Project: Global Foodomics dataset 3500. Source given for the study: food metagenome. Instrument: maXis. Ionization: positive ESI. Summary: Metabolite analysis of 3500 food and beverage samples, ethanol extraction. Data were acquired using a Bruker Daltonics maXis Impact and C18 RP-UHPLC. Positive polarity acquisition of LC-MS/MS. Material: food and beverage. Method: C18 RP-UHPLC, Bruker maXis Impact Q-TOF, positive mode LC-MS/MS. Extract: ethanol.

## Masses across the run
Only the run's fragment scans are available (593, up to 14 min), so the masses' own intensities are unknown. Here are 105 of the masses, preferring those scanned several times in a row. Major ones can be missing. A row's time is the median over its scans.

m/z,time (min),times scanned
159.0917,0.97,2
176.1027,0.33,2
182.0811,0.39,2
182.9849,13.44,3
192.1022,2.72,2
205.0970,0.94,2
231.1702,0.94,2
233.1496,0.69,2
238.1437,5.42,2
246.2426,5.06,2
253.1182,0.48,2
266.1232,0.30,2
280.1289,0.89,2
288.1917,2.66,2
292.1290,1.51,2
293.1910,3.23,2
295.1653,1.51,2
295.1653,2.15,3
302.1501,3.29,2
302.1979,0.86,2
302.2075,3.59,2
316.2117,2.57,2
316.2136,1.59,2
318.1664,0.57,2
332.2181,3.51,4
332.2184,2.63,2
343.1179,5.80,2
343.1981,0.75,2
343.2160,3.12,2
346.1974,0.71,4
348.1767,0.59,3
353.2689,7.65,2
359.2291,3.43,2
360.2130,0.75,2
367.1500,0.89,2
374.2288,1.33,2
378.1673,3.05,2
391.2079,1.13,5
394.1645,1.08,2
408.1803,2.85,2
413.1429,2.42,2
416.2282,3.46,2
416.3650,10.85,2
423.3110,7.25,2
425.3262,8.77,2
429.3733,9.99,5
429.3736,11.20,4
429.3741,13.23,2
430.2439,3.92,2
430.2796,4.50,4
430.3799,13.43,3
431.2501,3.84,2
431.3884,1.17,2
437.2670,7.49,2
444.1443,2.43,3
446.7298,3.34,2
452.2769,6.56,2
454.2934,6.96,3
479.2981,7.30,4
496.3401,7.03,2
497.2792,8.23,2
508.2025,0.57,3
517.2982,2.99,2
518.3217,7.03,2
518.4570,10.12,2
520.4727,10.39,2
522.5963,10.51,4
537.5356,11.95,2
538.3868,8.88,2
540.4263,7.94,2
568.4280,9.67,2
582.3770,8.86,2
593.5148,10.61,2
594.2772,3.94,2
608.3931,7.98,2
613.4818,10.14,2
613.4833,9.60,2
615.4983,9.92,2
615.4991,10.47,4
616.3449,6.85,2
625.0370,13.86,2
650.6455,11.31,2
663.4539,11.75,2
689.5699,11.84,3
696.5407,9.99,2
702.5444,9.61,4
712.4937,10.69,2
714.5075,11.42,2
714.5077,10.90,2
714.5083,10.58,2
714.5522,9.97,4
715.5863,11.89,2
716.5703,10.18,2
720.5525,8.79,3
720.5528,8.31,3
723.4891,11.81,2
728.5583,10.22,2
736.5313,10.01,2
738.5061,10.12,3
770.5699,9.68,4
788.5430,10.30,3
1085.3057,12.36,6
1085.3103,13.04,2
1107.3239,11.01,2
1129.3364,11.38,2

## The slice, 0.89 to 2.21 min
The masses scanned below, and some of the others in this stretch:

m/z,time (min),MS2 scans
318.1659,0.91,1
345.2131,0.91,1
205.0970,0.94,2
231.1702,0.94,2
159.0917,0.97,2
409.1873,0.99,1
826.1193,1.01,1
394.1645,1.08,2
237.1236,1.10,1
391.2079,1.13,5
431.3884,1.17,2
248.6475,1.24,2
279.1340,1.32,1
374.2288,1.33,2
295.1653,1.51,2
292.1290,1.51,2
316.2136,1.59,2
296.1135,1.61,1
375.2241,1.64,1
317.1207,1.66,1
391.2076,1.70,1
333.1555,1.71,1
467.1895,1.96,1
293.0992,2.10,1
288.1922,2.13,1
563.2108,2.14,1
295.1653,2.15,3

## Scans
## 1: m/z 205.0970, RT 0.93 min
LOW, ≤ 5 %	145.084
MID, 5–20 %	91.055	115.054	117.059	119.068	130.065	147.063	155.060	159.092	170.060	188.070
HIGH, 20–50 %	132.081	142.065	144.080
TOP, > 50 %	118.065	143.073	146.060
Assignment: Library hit: Tryptophan; C11H12N2O2; [M+H]+; C(=O)(O)C(N)Cc1c[nH]c2ccccc12. Belongs to Organoheterocyclic compounds > Indoles and derivatives.

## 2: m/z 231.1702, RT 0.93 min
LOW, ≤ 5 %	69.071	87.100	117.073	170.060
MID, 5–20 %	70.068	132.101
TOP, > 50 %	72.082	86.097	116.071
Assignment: Ion C11H23N2O3+, likely [M+H]+ of C11H22N2O3; structure open. Likely class: Carboxylic acids and derivatives. A better scan would help confirm this.

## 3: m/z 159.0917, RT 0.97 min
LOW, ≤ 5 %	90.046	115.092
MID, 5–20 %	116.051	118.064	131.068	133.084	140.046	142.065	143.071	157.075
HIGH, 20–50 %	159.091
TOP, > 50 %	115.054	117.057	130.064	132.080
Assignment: Neutral losses: NH3 to 142.065, HCN to 132.080. Tentative composition C10H11N2+. Possibly formed in the source.

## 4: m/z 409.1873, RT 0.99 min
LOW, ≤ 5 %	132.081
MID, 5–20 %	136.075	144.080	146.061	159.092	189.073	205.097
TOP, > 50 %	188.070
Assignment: Fragments: 205.097 C11H13N2O2+, 188.070 C11H10NO2+, 146.061 C9H8NO+. Composition C22H25N4O4+; not identified further. Likely class: Indoles and derivatives.

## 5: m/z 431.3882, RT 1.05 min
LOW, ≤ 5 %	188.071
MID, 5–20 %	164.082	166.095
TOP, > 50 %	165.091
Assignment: Tentative formulas, best first: C29H51O2+, score 0.23. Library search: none.

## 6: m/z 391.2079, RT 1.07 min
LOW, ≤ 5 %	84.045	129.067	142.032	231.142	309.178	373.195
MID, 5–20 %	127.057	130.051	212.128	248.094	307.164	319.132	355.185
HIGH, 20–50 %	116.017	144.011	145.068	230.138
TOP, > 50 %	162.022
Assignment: Ion C17H31N2O8+, likely [M+H]+ of C17H30N2O8; structure open. Likely class: Carboxylic acids and derivatives. A better scan would help confirm this.
Structure candidates for C17H30N2O8 [M+H]+, most likely first: 0.14 CC(C)CC(NCC(=O)C(O)C(O)C(O)CO)C(=O)N1CCCC1C(=O)O (in silico); 0.86 something else

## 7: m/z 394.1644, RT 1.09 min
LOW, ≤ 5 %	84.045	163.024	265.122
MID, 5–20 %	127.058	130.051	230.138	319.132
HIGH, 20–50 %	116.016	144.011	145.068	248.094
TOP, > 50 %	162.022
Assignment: Neutral losses: C2H5NO2 to 319.132. Ion C15H28N3O7S+, likely [M+H]+ of C15H27N3O7S; structure open. Likely class: Carboxylic acids and derivatives.
Structure candidates for C15H27N3O7S [M+H]+, most likely first: 0.09 NC(CCC(=O)NC(CSCCCCCO)C(=O)NCC(=O)O)C(=O)O; 0.09 CC(C)(CCO)SCC(NC(=O)CCC(N)C(=O)O)C(=O)NCC(=O)O; 0.05 CCCC(O)CSCC(NC(=O)CCC(N)C(=O)O)C(=O)NCC(=O)O; 0.77 something else

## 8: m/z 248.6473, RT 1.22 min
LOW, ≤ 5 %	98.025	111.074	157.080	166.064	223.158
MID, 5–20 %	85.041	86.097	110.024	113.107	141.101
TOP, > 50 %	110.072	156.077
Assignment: No formula scored well. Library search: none.

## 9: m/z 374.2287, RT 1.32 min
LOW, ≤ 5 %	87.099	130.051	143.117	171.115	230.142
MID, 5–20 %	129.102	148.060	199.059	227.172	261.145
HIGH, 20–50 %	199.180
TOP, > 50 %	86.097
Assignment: Peaks explained: 261.145 C11H21N2O5+, 199.180 C11H23N2O+, 86.097 C5H12N+. Ion C17H32N3O6+, likely [M+H]+ of C17H31N3O6; structure open.
Structure candidates for C17H31N3O6 [M+H]+, most likely first: 0.06 Ile-Ile-Glu, CCC(C)C(N)C(=O)NC(C(=O)NC(CCC(=O)O)C(=O)O)C(C)CC; 0.06 Leu-Leu-Glu, CC(C)CC(N)C(=O)NC(CC(C)C)C(=O)NC(CCC(=O)O)C(=O)O; 0.05 Ile-Leu-Glu, CCC(C)C(N)C(=O)NC(CC(C)C)C(=O)NC(CCC(=O)O)C(=O)O; 0.83 something else

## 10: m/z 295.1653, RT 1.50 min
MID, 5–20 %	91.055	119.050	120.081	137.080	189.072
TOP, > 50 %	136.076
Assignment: Marker ions: 136.076 tyrosine immonium. [M+H]+ of C15H22N2O4. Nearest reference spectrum H-Tyr-Leu-OH, CC(C)CC(NC(=O)C(N)Cc1ccc(O)cc1)C(=O)O; the fit is partial, so an isomer is as likely. Ambiguous: H-Tyr-Ile-OH (CCC(C)C(NC(=O)C(N)Cc1ccc(O)cc1)C(=O)O) fits too. Belongs to Carboxylic acids and derivatives.

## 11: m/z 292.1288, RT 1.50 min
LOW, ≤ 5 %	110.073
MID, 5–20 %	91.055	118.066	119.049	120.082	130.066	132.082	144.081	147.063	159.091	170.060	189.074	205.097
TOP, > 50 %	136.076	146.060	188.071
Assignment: Fragment formulas: 188.071 C11H10NO2+, 146.060 C9H8NO+, 136.076 C8H10NO+. Composition C14H18N3O4+; not identified further. Likely class: Carboxylic acids and derivatives.

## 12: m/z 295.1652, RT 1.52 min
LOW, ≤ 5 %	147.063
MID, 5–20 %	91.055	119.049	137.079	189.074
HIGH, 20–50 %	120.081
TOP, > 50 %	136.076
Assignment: Likely H-Tyr-Leu-OH, CC(C)CC(NC(=O)C(N)Cc1ccc(O)cc1)C(=O)O or a close isomer (C15H22N2O4, [M+H]+). Likely class: Carboxylic acids and derivatives. A better scan would help confirm this.
Structure candidates for C15H22N2O4 [M+H]+, most likely first: 0.36 H-Tyr-Leu-OH, CC(C)CC(NC(=O)C(N)Cc1ccc(O)cc1)C(=O)O; 0.08 H-Tyr-Ile-OH, CCC(C)C(NC(=O)C(N)Cc1ccc(O)cc1)C(=O)O; 0.56 something else

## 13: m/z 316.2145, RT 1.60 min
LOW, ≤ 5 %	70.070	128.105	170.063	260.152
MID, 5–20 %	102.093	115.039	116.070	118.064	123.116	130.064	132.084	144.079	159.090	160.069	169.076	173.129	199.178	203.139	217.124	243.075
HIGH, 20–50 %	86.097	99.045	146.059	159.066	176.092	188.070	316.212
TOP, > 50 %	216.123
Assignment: By mass alone: 123.116 C9H15+, 116.070 C5H10NO2+, 115.039 C5H7O3+, 99.045 C5H7O2+. No formula scored well. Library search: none.

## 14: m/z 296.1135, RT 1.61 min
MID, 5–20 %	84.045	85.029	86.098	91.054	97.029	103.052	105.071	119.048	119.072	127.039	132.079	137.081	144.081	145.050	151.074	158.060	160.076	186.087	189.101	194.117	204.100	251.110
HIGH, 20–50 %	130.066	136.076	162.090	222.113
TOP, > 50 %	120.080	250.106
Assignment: Neutral losses: C2H2O3 to 222.113, C6H8O6 to 120.080. Fragment formulas: 162.090 C10H12NO+, 136.076 C8H10NO+, 130.066 C9H8N+, 120.080 C8H10N+. Ion C14H18NO6+, likely [M+H]+ of C14H17NO6; structure open. Likely class: Carboxylic acids and derivatives.
Structure candidates for C14H17NO6 [M+H]+, most likely first: 0.11 2-[[(1R)-1-carboxy-2-phenylethyl]amino]pentanedioic acid, O=C(O)CCC(NC(Cc1ccccc1)C(=O)O)C(=O)O; 0.89 something else

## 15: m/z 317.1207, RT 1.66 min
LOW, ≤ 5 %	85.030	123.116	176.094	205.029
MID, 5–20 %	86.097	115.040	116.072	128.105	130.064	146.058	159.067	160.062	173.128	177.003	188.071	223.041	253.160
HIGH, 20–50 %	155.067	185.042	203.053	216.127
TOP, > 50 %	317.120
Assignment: By mass alone: 123.116 C9H15+, 115.040 C5H7O3+, 86.097 C5H12N+. Often a marker: 86.097 (leucine or isoleucine immonium); isomers are possible. No formula scored well. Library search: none.

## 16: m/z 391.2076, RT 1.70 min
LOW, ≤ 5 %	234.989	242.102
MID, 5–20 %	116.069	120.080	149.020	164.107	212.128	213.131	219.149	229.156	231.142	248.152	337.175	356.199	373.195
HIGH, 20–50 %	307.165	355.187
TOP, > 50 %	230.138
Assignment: Fragment formulas: 355.187 C17H27N2O6+, 307.165 C16H23N2O4+, 230.138 C11H20NO4+. Ion C17H31N2O8+, likely [M+H]+ of C17H30N2O8; structure open. Likely class: Carboxylic acids and derivatives.
Structure candidates for C17H30N2O8 [M+H]+, most likely first: 0.17 CC(C)CC(NCC(=O)C(O)C(O)C(O)CO)C(=O)N1CCCC1C(=O)O (in silico); 0.03 CCC(C)C(NCC(=O)C(O)C(O)C(O)CO)C(=O)N1CCCC1C(=O)O (in silico); 0.80 something else

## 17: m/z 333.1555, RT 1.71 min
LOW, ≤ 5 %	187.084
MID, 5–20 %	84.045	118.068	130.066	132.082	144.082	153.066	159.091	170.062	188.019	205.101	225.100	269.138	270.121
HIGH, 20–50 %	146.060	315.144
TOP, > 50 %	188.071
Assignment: Neutral losses: H2O to 315.144. Peaks explained: 315.144 C16H19N4O3+, 188.071 C11H10NO2+, 159.091 C10H11N2+, 146.060 C9H8NO+. Tentatively Glutaminyl-tryptophan, NC(=O)CCC(N)C(=O)NC(Cc1c[nH]c2ccccc12)C(=O)O or a related isomer (C16H20N4O4, [M+H]+). Likely class: Carboxylic acids and derivatives.

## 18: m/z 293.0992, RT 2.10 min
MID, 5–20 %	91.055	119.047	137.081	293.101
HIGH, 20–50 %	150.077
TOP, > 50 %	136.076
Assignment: By mass alone: 136.076 C8H10NO+, 91.055 C7H7+. Often a marker: 136.076 (tyrosine immonium), 91.055 (benzyl or tropylium); isomers are possible. No formula scored well. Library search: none.

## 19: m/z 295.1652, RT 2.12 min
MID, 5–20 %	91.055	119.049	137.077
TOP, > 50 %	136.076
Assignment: Fragment formulas: 136.076 C8H10NO+, 119.049 C8H7O+, 91.055 C7H7+. Composition C15H23N2O4+; not identified further. Likely class: Carboxylic acids and derivatives.

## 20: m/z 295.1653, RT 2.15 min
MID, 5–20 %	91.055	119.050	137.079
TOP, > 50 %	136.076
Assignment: Level 2: H-Tyr-Leu-OH | C15H22N2O4 | [M+H]+ | CC(C)CC(NC(=O)C(N)Cc1ccc(O)cc1)C(=O)O The isomer H-Tyr-Ile-OH (CCC(C)C(NC(=O)C(N)Cc1ccc(O)cc1)C(=O)O) fits about as well. (Carboxylic acids and derivatives)

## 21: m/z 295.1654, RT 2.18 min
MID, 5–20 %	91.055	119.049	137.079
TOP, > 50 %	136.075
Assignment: Characteristic ions: 136.075 tyrosine immonium, 91.055 benzyl/tropylium. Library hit: H-Tyr-Leu-OH; C15H22N2O4; [M+H]+; CC(C)CC(NC(=O)C(N)Cc1ccc(O)cc1)C(=O)O. The spectrum does not separate it from H-Tyr-Ile-OH (CCC(C)C(NC(=O)C(N)Cc1ccc(O)cc1)C(=O)O). (Organic acids and derivatives / Carboxylic acids and derivatives)

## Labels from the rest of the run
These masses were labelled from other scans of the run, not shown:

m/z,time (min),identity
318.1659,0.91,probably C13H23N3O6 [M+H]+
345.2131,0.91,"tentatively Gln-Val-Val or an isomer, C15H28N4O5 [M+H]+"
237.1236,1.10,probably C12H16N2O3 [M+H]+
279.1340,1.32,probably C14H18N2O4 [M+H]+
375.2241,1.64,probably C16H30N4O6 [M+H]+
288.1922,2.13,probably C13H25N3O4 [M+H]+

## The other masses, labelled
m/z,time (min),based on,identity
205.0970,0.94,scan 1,"putatively Tryptophan, C11H12N2O2 [M+H]+"
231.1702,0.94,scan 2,probably C11H22N2O3 [M+H]+
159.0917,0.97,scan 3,tentatively C10H11N2+
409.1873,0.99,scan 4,C22H25N4O4+
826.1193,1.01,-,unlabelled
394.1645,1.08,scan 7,probably C15H27N3O7S [M+H]+
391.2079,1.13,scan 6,probably C17H30N2O8 [M+H]+
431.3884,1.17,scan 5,unlabelled
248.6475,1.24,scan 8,unlabelled
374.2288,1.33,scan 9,probably C17H31N3O6 [M+H]+
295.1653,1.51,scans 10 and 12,"likely H-Tyr-Leu-OH or an isomer, C15H22N2O4 [M+H]+"
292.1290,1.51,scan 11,C14H18N3O4+
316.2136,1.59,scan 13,unlabelled
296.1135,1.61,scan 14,probably C14H17NO6 [M+H]+
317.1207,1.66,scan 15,unlabelled
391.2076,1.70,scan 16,probably C17H30N2O8 [M+H]+
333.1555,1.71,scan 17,"tentatively Glutaminyl-tryptophan or an isomer, C16H20N4O4 [M+H]+"
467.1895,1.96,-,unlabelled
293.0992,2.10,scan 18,unlabelled
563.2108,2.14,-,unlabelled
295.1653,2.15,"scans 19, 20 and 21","putatively H-Tyr-Leu-OH or an isomer, C15H22N2O4 [M+H]+"